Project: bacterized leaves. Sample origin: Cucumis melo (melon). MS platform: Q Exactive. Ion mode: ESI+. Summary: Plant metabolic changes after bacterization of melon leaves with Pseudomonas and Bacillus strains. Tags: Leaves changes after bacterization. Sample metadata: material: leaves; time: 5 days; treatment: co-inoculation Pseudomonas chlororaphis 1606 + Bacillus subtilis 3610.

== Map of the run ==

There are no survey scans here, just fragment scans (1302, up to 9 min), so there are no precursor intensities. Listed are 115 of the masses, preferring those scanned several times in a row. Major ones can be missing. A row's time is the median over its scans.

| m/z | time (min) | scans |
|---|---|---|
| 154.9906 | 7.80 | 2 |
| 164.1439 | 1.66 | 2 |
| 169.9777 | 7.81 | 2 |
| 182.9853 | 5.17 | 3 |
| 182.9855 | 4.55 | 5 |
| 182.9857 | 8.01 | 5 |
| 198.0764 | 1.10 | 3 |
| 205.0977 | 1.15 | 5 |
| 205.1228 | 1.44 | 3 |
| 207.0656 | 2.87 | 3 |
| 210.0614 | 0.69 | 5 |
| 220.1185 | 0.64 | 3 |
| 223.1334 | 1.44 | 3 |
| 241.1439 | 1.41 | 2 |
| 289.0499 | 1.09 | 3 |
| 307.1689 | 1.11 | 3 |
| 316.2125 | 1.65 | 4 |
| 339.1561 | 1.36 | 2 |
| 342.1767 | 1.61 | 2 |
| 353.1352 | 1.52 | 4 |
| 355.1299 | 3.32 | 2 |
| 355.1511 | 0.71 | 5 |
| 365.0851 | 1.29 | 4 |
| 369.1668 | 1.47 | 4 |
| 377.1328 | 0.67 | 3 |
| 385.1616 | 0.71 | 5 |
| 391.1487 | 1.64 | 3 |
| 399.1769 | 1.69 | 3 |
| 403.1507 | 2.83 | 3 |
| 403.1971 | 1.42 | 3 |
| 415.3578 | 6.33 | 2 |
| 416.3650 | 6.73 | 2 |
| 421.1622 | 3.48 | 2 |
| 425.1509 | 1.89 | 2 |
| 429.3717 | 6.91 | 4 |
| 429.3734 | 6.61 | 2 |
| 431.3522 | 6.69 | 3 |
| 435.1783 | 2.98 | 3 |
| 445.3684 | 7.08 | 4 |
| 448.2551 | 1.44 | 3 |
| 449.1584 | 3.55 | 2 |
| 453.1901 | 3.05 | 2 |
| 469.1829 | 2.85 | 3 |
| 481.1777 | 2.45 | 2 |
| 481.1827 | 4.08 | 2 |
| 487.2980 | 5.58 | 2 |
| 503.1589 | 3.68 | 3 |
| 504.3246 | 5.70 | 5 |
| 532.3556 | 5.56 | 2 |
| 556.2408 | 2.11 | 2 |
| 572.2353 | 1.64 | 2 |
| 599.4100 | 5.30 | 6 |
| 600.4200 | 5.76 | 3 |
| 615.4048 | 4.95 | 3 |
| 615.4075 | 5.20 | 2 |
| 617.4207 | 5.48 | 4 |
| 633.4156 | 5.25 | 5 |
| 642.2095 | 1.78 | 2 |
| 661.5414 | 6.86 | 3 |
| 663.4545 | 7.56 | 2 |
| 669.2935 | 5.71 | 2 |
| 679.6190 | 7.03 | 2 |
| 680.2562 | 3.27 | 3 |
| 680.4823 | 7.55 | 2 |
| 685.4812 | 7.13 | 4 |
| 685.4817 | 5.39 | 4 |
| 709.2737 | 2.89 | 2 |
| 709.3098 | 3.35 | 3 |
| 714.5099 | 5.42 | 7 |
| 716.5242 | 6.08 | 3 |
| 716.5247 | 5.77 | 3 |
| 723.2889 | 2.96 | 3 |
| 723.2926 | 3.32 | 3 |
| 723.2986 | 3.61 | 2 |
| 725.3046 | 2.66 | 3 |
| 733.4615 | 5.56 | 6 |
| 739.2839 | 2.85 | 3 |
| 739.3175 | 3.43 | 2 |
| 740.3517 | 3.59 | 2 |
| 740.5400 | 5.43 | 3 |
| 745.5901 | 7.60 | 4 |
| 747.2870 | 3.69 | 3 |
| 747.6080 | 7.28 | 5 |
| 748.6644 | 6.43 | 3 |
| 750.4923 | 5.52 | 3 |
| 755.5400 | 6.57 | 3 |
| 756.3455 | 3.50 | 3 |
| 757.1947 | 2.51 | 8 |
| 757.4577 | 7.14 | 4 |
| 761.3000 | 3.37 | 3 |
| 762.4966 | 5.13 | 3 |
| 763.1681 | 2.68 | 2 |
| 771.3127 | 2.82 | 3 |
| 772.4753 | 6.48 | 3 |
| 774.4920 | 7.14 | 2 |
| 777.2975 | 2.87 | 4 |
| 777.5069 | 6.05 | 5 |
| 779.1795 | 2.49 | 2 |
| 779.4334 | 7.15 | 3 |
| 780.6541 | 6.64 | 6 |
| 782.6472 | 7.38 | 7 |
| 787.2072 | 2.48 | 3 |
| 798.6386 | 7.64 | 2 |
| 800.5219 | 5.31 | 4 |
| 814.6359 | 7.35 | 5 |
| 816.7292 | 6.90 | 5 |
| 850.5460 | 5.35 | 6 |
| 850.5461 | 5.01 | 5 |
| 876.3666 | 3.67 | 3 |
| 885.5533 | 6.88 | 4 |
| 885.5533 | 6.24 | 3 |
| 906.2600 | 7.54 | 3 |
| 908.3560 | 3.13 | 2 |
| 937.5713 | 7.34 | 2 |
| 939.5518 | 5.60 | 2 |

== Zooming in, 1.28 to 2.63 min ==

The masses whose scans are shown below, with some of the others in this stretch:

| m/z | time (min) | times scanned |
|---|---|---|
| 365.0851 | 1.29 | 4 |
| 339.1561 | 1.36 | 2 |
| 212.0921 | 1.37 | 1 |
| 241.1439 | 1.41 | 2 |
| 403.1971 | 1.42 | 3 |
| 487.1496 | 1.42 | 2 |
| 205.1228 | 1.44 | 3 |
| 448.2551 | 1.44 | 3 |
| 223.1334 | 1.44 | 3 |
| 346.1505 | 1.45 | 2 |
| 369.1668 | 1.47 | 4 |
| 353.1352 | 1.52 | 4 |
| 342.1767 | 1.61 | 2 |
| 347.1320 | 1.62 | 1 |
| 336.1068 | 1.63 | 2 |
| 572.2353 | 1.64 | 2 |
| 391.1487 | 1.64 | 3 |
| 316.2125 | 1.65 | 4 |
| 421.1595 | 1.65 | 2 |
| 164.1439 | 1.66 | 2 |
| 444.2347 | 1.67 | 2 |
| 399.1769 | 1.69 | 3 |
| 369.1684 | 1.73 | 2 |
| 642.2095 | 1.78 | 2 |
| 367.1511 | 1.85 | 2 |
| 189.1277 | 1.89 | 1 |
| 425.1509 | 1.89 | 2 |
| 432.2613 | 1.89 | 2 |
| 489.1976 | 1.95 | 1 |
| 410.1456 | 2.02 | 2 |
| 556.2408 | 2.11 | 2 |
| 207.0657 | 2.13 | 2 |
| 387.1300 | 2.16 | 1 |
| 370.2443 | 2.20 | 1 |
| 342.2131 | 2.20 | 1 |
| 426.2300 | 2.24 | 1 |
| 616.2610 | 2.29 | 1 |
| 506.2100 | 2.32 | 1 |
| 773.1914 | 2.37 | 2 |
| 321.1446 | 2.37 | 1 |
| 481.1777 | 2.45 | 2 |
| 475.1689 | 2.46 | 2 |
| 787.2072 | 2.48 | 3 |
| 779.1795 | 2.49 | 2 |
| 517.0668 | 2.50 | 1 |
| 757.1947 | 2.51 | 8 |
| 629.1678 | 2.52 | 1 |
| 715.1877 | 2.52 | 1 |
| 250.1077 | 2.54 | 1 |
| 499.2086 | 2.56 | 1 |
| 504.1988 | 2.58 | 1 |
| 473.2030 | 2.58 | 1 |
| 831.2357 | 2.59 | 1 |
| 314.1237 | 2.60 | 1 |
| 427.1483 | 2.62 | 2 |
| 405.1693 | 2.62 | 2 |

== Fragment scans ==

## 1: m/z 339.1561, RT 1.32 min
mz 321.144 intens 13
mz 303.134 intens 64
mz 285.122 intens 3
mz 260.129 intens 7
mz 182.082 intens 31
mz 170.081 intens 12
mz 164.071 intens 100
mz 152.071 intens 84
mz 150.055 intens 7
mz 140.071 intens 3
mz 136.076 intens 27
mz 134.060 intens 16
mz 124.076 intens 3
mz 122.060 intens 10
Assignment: Composition C16H23N2O6+; not identified further. (p = 0.93).
Peak assignments: 122.060 C7H8NO+ | 134.060 C8H8NO+ | 136.076 C8H10NO+ | 150.055 C8H8NO2+ (loss of C8H15NO4) | 152.071 C8H10NO2+ (loss of C8H13NO4) | 164.071 C9H10NO2+ (loss of C7H13NO4) | 170.081 C8H12NO3+ (loss of C8H11NO3) | 182.082 C9H12NO3+ (loss of C7H11NO3) | 260.129 C15H18NO3+ (loss of CH5NO3) | 303.134 C16H19N2O4+ (loss of 2 H2O) | 321.144 C16H21N2O5+ (loss of H2O)

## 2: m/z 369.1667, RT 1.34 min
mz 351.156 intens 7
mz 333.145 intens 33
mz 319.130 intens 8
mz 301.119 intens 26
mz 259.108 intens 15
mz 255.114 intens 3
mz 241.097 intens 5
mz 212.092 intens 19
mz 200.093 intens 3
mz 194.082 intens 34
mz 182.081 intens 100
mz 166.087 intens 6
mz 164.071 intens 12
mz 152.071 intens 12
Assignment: Level 4: C17H24N2O7 | [M+H]+.
Peak assignments: 152.071 C8H10NO2+ | 164.071 C9H10NO2+ | 166.087 C9H12NO2+ | 182.081 C9H12NO3+ (loss of C8H13NO4) | 194.082 C10H12NO3+ (loss of C7H13NO4) | 212.092 C10H14NO4+ (loss of C7H11NO3) | 241.097 C14H13N2O2+ | 259.108 C14H15N2O3+ | 301.119 C16H17N2O4+ | 319.130 C16H19N2O5+ | 333.145 C17H21N2O5+ (loss of 2 H2O) | 351.156 C17H23N2O6+ (loss of H2O)

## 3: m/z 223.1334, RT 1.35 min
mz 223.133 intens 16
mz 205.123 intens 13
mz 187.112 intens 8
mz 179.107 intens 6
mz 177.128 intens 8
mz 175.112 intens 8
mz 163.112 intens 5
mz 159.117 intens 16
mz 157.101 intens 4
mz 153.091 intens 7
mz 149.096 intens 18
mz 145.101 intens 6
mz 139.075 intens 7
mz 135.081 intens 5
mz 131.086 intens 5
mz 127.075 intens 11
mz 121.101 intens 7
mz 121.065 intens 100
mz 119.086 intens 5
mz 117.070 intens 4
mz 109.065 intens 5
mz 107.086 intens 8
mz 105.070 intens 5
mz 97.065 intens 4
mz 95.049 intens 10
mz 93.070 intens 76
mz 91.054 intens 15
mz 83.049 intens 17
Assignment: Level 3: related to the [M+H-H2O]+ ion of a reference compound, CC(=O)CCCCC(=O)CCCCC(=O)O, with +C (+12.0000 Da). Ion formula C13H19O3+. The scaffold is a hypothesis.
Peak assignments: 83.049 C5H7O+ (loss of C8H12O2) | 91.054 C7H7+ (loss of C6H12O3) | 93.070 C7H9+ (loss of C6H10O3) | 95.049 C6H7O+ (loss of C7H12O2) | 97.065 C6H9O+ (loss of C7H10O2) | 105.070 C8H9+ (loss of C5H10O3) | 107.086 C8H11+ (loss of C5H8O3) | 109.065 C7H9O+ (loss of C6H10O2) | 117.070 C9H9+ (loss of C4H10O3) | 119.086 C9H11+ (loss of C4H8O3) | 121.065 C8H9O+ (loss of C5H10O2) | 121.101 C9H13+ (loss of C4H6O3) | 127.075 C7H11O2+ (loss of C6H8O) | 131.086 C10H11+ (loss of C3H8O3) | 135.081 C9H11O+ (loss of C4H8O2) | 139.075 C8H11O2+ (loss of C5H8O) | 145.101 C11H13+ (loss of C2H6O3) | 153.091 C9H13O2+ (loss of C4H6O) | 157.101 C12H13+ | 159.117 C12H15+ (loss of CH2O2 + H2O) | 163.112 C11H15O+ (loss of C2H4O2) | 175.112 C12H15O+ (loss of CH4O2) | 177.128 C12H17O+ (loss of CH2O2) | 187.112 C13H15O+ (loss of 2 H2O) | 205.123 C13H17O2+ (loss of H2O) | 223.133 C13H19O3+ (precursor)

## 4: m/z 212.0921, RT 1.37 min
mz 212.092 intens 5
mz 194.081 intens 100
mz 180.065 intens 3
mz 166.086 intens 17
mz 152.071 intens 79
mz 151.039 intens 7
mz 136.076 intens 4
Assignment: Composition C10H14NO4+; not identified further. (p = 1.00).
Peak assignments: 151.039 C8H7O3+ (loss of C2H7NO) | 152.071 C8H10NO2+ (loss of C2H4O2) | 166.086 C9H12NO2+ (loss of CH2O2) | 194.081 C10H12NO3+ (loss of H2O) | 212.092 C10H14NO4+ (precursor)

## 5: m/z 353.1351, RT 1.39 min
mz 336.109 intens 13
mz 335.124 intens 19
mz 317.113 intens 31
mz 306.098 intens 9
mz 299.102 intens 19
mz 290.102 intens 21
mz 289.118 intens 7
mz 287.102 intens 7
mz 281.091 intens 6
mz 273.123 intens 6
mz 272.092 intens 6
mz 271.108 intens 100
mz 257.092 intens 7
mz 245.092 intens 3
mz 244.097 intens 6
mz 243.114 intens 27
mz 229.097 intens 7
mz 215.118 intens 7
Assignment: Likely formula C16H20N2O7 ([M+H]+, ion C16H21N2O7+). (p = 0.79).
Peak assignments: 215.118 C13H15N2O+ (loss of C3H6O6) | 229.097 C13H13N2O2+ (loss of C3H8O5) | 243.114 C14H15N2O2+ (loss of C2H6O5) | 244.097 C14H14NO3+ (loss of C2H7NO4) | 257.092 C14H13N2O3+ | 271.108 C15H15N2O3+ | 272.092 C15H14NO4+ | 273.123 C15H17N2O3+ (loss of CH4O4) | 287.102 C15H15N2O4+ | 290.102 C15H16NO5+ (loss of CH5NO2) | 299.102 C16H15N2O4+ (loss of 3 H2O) | 306.098 C15H16NO6+ (loss of CH5NO) | 317.113 C16H17N2O5+ (loss of 2 H2O) | 335.124 C16H19N2O6+ (loss of H2O) | 336.109 C16H18NO7+ (loss of NH3)

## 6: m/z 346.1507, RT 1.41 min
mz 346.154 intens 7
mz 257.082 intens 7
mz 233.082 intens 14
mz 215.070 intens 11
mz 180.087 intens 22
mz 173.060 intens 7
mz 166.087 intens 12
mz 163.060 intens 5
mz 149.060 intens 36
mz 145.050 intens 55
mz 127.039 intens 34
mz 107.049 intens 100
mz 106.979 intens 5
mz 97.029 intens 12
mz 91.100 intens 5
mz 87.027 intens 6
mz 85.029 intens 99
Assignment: Composition C15H24NO8+; not identified further. (p = 1.00). Likely class: Organooxygen compounds.
Peak assignments: 85.029 C4H5O2+ | 97.029 C5H5O2+ | 107.049 C7H7O+ | 127.039 C6H7O3+ | 145.050 C6H9O4+ | 149.060 C9H9O2+ (loss of C6H15NO6) | 163.060 C6H11O5+ (loss of C9H13NO3) | 166.087 C9H12NO2+ (loss of C6H12O6) | 173.060 C11H9O2+ | 180.087 C6H14NO5+ (loss of C9H10O3) | 215.070 C13H11O3+ | 233.082 C13H13O4+ | 257.082 C15H13O4+ | 346.154 C15H24NO8+ (precursor)

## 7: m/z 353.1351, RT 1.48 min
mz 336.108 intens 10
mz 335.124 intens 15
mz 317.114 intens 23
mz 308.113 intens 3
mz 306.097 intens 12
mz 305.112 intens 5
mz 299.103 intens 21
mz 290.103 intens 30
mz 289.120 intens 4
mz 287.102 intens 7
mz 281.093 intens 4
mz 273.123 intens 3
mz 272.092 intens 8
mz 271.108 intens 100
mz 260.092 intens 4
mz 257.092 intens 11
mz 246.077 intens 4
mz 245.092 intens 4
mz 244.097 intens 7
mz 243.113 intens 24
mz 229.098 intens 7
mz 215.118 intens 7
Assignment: Likely formula C16H20N2O7 ([M+H]+, ion C16H21N2O7+). (p = 0.79).
Peak assignments: 215.118 C13H15N2O+ (loss of C3H6O6) | 229.098 C13H13N2O2+ (loss of C3H8O5) | 243.113 C14H15N2O2+ (loss of C2H6O5) | 244.097 C14H14NO3+ (loss of C2H7NO4) | 245.092 C13H13N2O3+ (loss of C3H8O4) | 257.092 C14H13N2O3+ | 260.092 C14H14NO4+ (loss of C2H7NO3) | 271.108 C15H15N2O3+ | 272.092 C15H14NO4+ | 287.102 C15H15N2O4+ | 289.120 C15H17N2O4+ (loss of CH2O2 + H2O) | 290.103 C15H16NO5+ (loss of CH5NO2) | 299.103 C16H15N2O4+ (loss of 3 H2O) | 306.097 C15H16NO6+ (loss of CH5NO) | 317.114 C16H17N2O5+ (loss of 2 H2O) | 335.124 C16H19N2O6+ (loss of H2O) | 336.108 C16H18NO7+ (loss of NH3)

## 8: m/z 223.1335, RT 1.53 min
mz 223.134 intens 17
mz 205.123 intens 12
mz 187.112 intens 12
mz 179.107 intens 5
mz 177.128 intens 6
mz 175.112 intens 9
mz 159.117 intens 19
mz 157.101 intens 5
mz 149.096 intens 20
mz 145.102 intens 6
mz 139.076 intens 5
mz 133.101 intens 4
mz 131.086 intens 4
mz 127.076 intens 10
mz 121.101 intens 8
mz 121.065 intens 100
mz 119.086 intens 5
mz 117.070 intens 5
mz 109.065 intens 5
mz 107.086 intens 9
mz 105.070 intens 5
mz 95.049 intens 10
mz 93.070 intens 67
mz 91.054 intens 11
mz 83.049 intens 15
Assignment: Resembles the [M+H-H2O]+ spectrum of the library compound (CC(=O)CCCCC(=O)CCCCC(=O)O, m/z 211.1329); the precursor differs by +C. Ion formula C13H19O3+. The scaffold is a hypothesis.
Peak assignments: 83.049 C5H7O+ (loss of C8H12O2) | 91.054 C7H7+ (loss of C6H12O3) | 93.070 C7H9+ (loss of C6H10O3) | 95.049 C6H7O+ (loss of C7H12O2) | 105.070 C8H9+ (loss of C5H10O3) | 107.086 C8H11+ (loss of C5H8O3) | 109.065 C7H9O+ (loss of C6H10O2) | 117.070 C9H9+ (loss of C4H10O3) | 119.086 C9H11+ (loss of C4H8O3) | 121.065 C8H9O+ (loss of C5H10O2) | 121.101 C9H13+ (loss of C4H6O3) | 127.076 C7H11O2+ (loss of C6H8O) | 131.086 C10H11+ (loss of C3H8O3) | 133.101 C10H13+ (loss of C3H6O3) | 139.076 C8H11O2+ (loss of C5H8O) | 145.102 C11H13+ (loss of C2H6O3) | 157.101 C12H13+ | 159.117 C12H15+ (loss of CH2O2 + H2O) | 175.112 C12H15O+ (loss of CH4O2) | 177.128 C12H17O+ (loss of CH2O2) | 187.112 C13H15O+ (loss of 2 H2O) | 205.123 C13H17O2+ (loss of H2O) | 223.134 C13H19O3+ (precursor)

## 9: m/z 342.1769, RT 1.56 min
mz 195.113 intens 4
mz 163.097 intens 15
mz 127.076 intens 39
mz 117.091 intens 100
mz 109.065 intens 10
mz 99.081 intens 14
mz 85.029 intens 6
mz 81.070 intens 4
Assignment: Likely formula C13H24O9 ([M+NH4]+, ion C13H28NO9+). (p = 0.99). Likely class: Fatty Acyls.
Peak assignments: 81.070 C6H9+ | 85.029 C4H5O2+ | 99.081 C6H11O+ | 109.065 C7H9O+ | 117.091 C6H13O2+ | 127.076 C7H11O2+ | 163.097 C7H15O4+ (loss of C6H13NO5)

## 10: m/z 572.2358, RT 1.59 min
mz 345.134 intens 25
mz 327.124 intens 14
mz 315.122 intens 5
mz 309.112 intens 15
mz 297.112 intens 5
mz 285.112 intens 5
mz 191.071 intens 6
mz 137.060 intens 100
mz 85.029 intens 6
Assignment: Likely formula C26H34O13 ([M+NH4]+, ion C26H38NO13+). (p = 1.00).
Peak assignments: 85.029 C4H5O2+ | 137.060 C8H9O2+ | 191.071 C11H11O3+ | 285.112 C17H17O4+ | 297.112 C18H17O4+ | 309.112 C19H17O4+ | 315.122 C18H19O5+ | 345.134 C19H21O6+
Possible structures for C26H34O13 [M+NH4]+ (probability): COc1cc(C2OCC(O)(Cc3ccc(OC4OC(CO)C(O)C(O)C4O)c(OC)c3)C2(O)CO)ccc1O 6% | COc1cc(CC2(O)COC(c3ccc(OC4OC(CO)C(O)C(O)C4O)c(OC)c3)C2(O)CO)ccc1O 4% | not listed 90%

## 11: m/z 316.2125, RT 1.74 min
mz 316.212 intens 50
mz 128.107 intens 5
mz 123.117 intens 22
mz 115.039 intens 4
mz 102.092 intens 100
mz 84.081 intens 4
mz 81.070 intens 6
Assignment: Likely formula C16H29NO5 ([M+H]+, ion C16H30NO5+). (p = 0.91). Likely class: Fatty Acyls.
Peak assignments: 81.070 C6H9+ | 84.081 C5H10N+ | 102.092 C5H12NO+ | 123.117 C9H15+ (loss of C7H15NO5) | 128.107 C7H14NO+ (loss of C9H16O4) | 316.212 C16H30NO5+ (precursor)
Possible structures for C16H29NO5 [M+H]+ (probability): COC(=O)CCC(=O)OCCN1C(C)(C)CC(O)CC1(C)C 11% | CC1(C)CC(OC(=O)CCCC(=O)O)CC(C)(C)N1CCO (in silico) 3% | COC(=O)CCC(=O)OC1CC(C)(C)N(CCO)C(C)(C)C1 (in silico) 3% | not listed 83%

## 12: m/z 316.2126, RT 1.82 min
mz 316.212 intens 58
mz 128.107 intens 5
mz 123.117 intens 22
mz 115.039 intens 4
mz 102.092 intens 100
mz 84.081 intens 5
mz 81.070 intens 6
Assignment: Likely formula C16H29NO5 ([M+H]+, ion C16H30NO5+). (p = 0.91). Likely class: Fatty Acyls.
Peak assignments: 81.070 C6H9+ | 84.081 C5H10N+ | 102.092 C5H12NO+ | 123.117 C9H15+ (loss of C7H15NO5) | 128.107 C7H14NO+ (loss of C9H16O4) | 316.212 C16H30NO5+ (precursor)
Possible structures for C16H29NO5 [M+H]+ (probability): COC(=O)CCC(=O)OCCN1C(C)(C)CC(O)CC1(C)C 11% | CC1(C)CC(OC(=O)CCCC(=O)O)CC(C)(C)N1CCO (in silico) 3% | COC(=O)CCC(=O)OC1CC(C)(C)N(CCO)C(C)(C)C1 (in silico) 3% | not listed 83%

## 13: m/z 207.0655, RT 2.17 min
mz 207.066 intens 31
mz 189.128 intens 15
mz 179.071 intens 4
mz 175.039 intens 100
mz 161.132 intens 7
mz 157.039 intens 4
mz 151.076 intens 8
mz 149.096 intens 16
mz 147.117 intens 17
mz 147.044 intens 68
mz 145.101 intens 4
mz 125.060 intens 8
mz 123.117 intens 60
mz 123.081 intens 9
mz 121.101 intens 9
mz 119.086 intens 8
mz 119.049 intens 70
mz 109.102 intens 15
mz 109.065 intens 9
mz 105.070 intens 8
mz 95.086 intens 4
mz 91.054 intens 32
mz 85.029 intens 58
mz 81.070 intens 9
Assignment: Likely Sinapic acid, COc1cc(C=CC(=O)O)cc(OC)c1O or a close isomer (C11H12O5, [M+H-H2O]+). (p = 0.78).
Peak assignments: 85.029 C4H5O2+ (loss of C7H6O2) | 91.054 C7H7+ (loss of C4H4O4) | 105.070 C8H9+ (loss of C3H2O4) | 109.065 C7H9O+ (loss of C4H2O3) | 119.049 C8H7O+ (loss of C3H4O3) | 119.086 C9H11+ (loss of C2O4) | 123.081 C8H11O+ (loss of C3O3) | 125.060 C7H9O2+ (loss of C4H2O2) | 147.044 C9H7O2+ (loss of C2H4O2) | 151.076 C9H11O2+ (loss of C2O2) | 175.039 C10H7O3+ (loss of CH4O) | 179.071 C10H11O3+ (loss of CO) | 207.066 C11H11O4+ (precursor)
Possible structures for C11H12O5 [M+H-H2O]+ (probability): Sinapic acid, COc1cc(C=CC(=O)O)cc(OC)c1O 44% | 3-hydroxy-1-(4-hydroxy-3,5-dimethoxyphenyl)prop-2-en-1-one, COc1cc(C(=O)C=CO)cc(OC)c1O 4% | not listed 52%

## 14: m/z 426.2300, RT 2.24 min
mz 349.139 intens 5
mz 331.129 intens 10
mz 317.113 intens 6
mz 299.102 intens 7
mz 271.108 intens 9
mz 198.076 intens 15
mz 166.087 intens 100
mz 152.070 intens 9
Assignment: Tentative formulas, best first: C25H32NO5+ 0.12.

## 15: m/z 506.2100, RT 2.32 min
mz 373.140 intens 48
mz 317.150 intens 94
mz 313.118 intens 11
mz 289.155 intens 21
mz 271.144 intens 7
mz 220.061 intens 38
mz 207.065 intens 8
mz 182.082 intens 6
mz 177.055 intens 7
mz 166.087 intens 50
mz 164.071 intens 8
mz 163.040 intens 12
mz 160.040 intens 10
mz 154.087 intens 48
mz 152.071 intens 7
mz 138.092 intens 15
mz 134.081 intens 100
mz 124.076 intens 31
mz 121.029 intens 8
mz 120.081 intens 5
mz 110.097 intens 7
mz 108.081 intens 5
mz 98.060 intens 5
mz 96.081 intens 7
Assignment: Fragments with one fitting formula: 154.087 C8H12NO2+, 152.071 C8H10NO2+, 138.092 C8H12NO+, 134.081 C5H12NO3+, 124.076 C7H10NO+, 120.081 C8H10N+, 110.097 C7H12N+, 108.081 C7H10N+, 98.060 C5H8NO+, 96.081 C6H10N+.

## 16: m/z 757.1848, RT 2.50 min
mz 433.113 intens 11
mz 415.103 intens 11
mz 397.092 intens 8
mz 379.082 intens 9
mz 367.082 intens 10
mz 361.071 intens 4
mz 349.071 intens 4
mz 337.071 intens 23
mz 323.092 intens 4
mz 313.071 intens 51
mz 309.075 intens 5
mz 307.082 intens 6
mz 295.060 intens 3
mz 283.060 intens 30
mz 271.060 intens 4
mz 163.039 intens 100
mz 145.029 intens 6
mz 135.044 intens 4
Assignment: Tentative formulas, best first: C32H37O21+ 0.88. Top candidate: [M+H]+ of C32H36O21. If C32H37O21+: assigned product ions: 433.113 C21H21O10+, 415.103 C21H19O9+, 397.092 C21H17O8+, 379.082 C21H15O7+, 367.082 C20H15O7+, 361.071 C21H13O6+, 349.071 C20H13O6+, 337.071 C19H13O6+, 313.071 C17H13O6+, 309.075 C18H13O5+, 307.082 C15H15O7+, 283.060 C16H11O5+, 271.060 C15H11O5+, 163.039 C9H7O3+, 145.029 C9H5O2+, 135.044 C8H7O2+.

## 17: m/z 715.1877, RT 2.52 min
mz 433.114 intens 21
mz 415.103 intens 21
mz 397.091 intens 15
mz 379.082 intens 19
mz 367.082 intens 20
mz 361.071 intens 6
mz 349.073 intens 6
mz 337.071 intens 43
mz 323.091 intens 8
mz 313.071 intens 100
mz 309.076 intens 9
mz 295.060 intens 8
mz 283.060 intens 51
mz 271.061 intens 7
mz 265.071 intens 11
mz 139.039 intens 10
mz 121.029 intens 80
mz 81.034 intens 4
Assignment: Likely formula C34H34O17 ([M+H]+, ion C34H35O17+). (p = 0.99). Likely class: Flavonoids.
Peak assignments: 121.029 C7H5O2+ | 139.039 C7H7O3+ | 265.071 C13H13O6+ | 271.061 C15H11O5+ | 283.060 C16H11O5+ | 295.060 C17H11O5+ | 309.076 C18H13O5+ | 313.071 C17H13O6+ | 323.091 C19H15O5+ | 337.071 C19H13O6+ | 361.071 C21H13O6+ | 367.082 C20H15O7+ | 379.082 C21H15O7+ | 397.091 C21H17O8+ | 415.103 C21H19O9+ | 433.114 C21H21O10+
Possible structures for C34H34O17 [M+H]+ (probability): O=C(OCC1OC(OC2C(c3c(O)cc4oc(-c5ccc(O)cc5)cc(=O)c4c3O)OC(CO)C(O)C2O)C(O)C(O)C1O)c1ccc(O)cc1 (in silico) 15% | O=C(OCC1OC(Oc2cc3oc(-c4ccc(O)cc4)cc(=O)c3c(O)c2C2OC(CO)C(O)C(O)C2O)C(O)C(O)C1O)c1ccc(O)cc1 (in silico) 6% | not listed 79%

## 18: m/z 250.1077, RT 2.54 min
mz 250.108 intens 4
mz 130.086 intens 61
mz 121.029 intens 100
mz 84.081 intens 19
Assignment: Likely formula C13H15NO4 ([M+H]+, ion C13H16NO4+). (p = 0.98).
Peak assignments: 84.081 C5H10N+ (loss of C8H6O4) | 121.029 C7H5O2+ (loss of C6H11NO2) | 130.086 C6H12NO2+ (loss of C7H4O2) | 250.108 C13H16NO4+ (precursor)
Possible structures for C13H15NO4 [M+H]+ (probability): 1-(4-hydroxybenzoyl)piperidine-2-carboxylic acid, O=C(O)C1CCCCN1C(=O)c1ccc(O)cc1 12% | 1-(4-hydroxybenzoyl)-2-methylpyrrolidine-2-carboxylic acid, CC1(C(=O)O)CCCN1C(=O)c1ccc(O)cc1 5% | not listed 83%

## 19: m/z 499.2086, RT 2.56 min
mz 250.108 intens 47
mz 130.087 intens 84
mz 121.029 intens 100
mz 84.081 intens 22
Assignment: Elutes with scan 18, and the two masses fit one molecule, C13H15NO4, as [M+H]+ there and [2M+H]+ here. The ion is then C26H31N2O8+.
Peak assignments: 84.081 C5H10N+ | 121.029 C7H5O2+ | 130.087 C6H12NO2+ | 250.108 C13H16NO4+
Possible structures for C13H15NO4 [2M+H]+ (probability): 1-(4-hydroxybenzoyl)piperidine-2-carboxylic acid, O=C(O)C1CCCCN1C(=O)c1ccc(O)cc1 23% | 1-[(4-hydroxybenzoyl)amino]cyclopentane-1-carboxylic acid, O=C(NC1(C(=O)O)CCCC1)c1ccc(O)cc1 8% | 1-(4-hydroxybenzoyl)-2-methylpyrrolidine-2-carboxylic acid, CC1(C(=O)O)CCCN1C(=O)c1ccc(O)cc1 3% | not listed 66%

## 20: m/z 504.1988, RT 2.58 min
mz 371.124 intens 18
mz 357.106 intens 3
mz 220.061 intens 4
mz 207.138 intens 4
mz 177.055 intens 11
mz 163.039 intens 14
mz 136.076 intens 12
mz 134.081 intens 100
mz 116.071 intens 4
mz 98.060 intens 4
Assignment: Tentative formulas, best first: C24H30N3O9+ 0.39. Fragments with one fitting formula: 136.076 C8H10NO+, 134.081 C5H12NO3+.

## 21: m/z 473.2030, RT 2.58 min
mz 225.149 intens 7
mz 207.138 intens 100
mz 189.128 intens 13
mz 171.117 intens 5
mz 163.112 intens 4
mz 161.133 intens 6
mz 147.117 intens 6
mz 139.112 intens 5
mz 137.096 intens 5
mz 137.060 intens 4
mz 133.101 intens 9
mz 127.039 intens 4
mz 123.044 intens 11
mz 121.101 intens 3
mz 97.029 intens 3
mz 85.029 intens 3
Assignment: Composition C22H33O11+; not identified further. (p = 0.99).
Peak assignments: 123.044 C7H7O2+ | 133.101 C10H13+ | 137.096 C9H13O+ | 139.112 C9H15O+ | 147.117 C11H15+ | 161.133 C12H17+ | 171.117 C13H15+ | 189.128 C13H17O+ | 207.138 C13H19O2+ | 225.149 C13H21O3+

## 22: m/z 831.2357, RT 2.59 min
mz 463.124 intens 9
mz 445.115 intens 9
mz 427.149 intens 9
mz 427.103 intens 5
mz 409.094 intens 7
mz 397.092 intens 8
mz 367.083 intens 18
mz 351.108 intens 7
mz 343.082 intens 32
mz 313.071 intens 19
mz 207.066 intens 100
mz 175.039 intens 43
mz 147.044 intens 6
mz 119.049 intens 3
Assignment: Likely formula C39H42O20 ([M+H]+, ion C39H43O20+). (p = 1.00). Likely class: Flavonoids.
Peak assignments: 147.044 C9H7O2+ | 175.039 C10H7O3+ | 207.066 C11H11O4+ | 313.071 C17H13O6+ | 343.082 C18H15O7+ | 351.108 C17H19O8+ | 367.083 C20H15O7+ | 397.092 C21H17O8+ | 409.094 C22H17O8+ | 427.103 C22H19O9+ | 427.149 C34H19+ | 445.115 C22H21O10+ | 463.124 C22H23O11+
Possible structures for C39H42O20 [M+H]+ (probability): 7-O-(6-sinapoylglucosyl)isoscoparin, COc1cc(-c2cc(=O)c3c(O)c(C4OC(CO)C(O)C(O)C4O)c(OC4OC(COC(=O)C=Cc5cc(OC)c(O)c(OC)c5)C(O)C(O)C4O)cc3o2)ccc1O 22% | COc1cc(-c2cc(=O)c3c(O)c(C4OC(CO)C(O)C(O)C4OC4OC(COC(=O)C=Cc5cc(OC)c(O)c(OC)c5)C(O)C(O)C4O)c(O)cc3o2)ccc1O (in silico) 12% | not listed 66%

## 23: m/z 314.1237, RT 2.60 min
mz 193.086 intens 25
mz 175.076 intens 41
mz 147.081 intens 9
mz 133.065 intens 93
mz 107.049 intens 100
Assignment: Composition C14H20NO7+; not identified further. (p = 0.94).
Peak assignments: 107.049 C7H7O+ | 133.065 C9H9O+ (loss of C5H11NO6) | 147.081 C10H11O+ (loss of C4H9NO6) | 175.076 C11H11O2+ (loss of C3H9NO5) | 193.086 C11H13O3+ (loss of C3H7NO4)

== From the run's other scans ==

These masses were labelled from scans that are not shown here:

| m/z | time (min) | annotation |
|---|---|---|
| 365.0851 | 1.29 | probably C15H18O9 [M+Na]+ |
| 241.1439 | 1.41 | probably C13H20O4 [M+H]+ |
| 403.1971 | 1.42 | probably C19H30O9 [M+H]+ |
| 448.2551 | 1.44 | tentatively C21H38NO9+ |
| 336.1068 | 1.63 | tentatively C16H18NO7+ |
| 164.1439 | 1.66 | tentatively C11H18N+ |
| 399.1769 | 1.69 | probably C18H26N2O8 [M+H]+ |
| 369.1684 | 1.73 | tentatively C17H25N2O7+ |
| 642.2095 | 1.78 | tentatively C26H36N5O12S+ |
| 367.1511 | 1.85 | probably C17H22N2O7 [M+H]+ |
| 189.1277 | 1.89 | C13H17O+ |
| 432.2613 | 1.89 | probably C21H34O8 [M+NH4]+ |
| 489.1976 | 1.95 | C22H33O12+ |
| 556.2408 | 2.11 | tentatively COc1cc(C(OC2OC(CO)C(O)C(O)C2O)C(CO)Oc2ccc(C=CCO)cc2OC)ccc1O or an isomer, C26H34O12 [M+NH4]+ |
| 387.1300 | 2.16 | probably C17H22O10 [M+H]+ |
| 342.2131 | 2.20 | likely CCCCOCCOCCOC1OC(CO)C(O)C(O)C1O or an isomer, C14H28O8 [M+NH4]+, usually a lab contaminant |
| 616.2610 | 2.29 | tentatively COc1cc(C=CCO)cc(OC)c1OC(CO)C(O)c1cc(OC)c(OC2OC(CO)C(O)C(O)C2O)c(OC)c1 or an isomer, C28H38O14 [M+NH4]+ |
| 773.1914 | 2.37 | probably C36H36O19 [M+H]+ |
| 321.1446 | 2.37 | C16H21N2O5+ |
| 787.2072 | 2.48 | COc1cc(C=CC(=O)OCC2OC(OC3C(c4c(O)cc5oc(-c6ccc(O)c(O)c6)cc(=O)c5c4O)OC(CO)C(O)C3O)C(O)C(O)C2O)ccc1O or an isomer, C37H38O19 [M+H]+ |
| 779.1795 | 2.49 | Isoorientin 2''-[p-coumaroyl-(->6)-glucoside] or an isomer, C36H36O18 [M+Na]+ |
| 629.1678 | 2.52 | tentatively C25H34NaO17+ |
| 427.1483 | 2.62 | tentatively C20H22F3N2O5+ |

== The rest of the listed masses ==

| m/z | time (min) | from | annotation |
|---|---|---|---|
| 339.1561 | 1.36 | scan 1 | C16H23N2O6+ |
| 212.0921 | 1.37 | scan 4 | C10H14NO4+ |
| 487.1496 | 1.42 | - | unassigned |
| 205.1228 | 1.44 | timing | probably [M+H-2H2O]+ of the molecule that gives 241.1439 (C13H20O4) |
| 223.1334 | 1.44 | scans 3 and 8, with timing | probably [M+H-H2O]+ of the molecule that gives 241.1439 (C13H20O4) |
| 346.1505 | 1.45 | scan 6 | C15H24NO8+ |
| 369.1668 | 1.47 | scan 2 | probably C17H24N2O7 [M+H]+ |
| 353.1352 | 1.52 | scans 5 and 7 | probably C16H20N2O7 [M+H]+ |
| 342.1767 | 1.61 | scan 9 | probably C13H24O9 [M+NH4]+ |
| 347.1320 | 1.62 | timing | probably [M+Na]+ of the molecule that gives 342.1767 (C13H24O9) |
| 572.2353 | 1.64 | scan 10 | probably C26H34O13 [M+NH4]+ |
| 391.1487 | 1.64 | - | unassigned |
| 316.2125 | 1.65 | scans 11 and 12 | probably C16H29NO5 [M+H]+ |
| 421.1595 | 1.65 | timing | probably [M+Na]+ of the molecule that gives 399.1769 (C18H26N2O8) |
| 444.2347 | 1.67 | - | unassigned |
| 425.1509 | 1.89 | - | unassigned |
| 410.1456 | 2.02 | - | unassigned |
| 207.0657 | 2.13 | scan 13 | likely Sinapic acid or an isomer, C11H12O5 [M+H-H2O]+ |
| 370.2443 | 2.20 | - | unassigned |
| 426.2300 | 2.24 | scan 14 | unassigned |
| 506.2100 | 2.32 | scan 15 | unassigned |
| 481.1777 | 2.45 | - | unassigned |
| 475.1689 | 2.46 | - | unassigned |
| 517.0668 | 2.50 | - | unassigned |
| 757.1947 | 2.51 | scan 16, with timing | probably [M+H]+ of the molecule that gives 779.1795 (C36H36O18) |
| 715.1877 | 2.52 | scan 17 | probably C34H34O17 [M+H]+ |
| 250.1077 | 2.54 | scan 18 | probably C13H15NO4 [M+H]+ |
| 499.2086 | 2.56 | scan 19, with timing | probably [2M+H]+ of the molecule that gives 250.1077 (C13H15NO4) |
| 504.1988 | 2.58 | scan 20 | unassigned |
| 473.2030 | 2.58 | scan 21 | C22H33O11+ |
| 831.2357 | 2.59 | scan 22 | probably C39H42O20 [M+H]+ |
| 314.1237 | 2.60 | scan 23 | C14H20NO7+ |
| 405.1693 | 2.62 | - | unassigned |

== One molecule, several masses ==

- At 1.41 min, 3 masses probably come from one molecule, C13H20O4: 241.1439 [M+H]+, 223.1334 [M+H-H2O]+ and 205.1228 [M+H-2H2O]+.
- At 1.61 min, 2 masses probably come from one molecule, C13H24O9: 342.1767 [M+NH4]+ and 347.1320 [M+Na]+.
- At 1.69 min, 2 masses probably come from one molecule, C18H26N2O8: 399.1769 [M+H]+ and 421.1595 [M+Na]+.
- At 2.49 min, 2 masses probably come from one molecule, Isoorientin 2''-[p-coumaroyl-(->6)-glucoside] or an isomer (C36H36O18): 779.1795 [M+Na]+ and 757.1947 [M+H]+.
- At 2.54 min, 2 masses probably come from one molecule, C13H15NO4: 250.1077 [M+H]+ and 499.2086 [2M+H]+.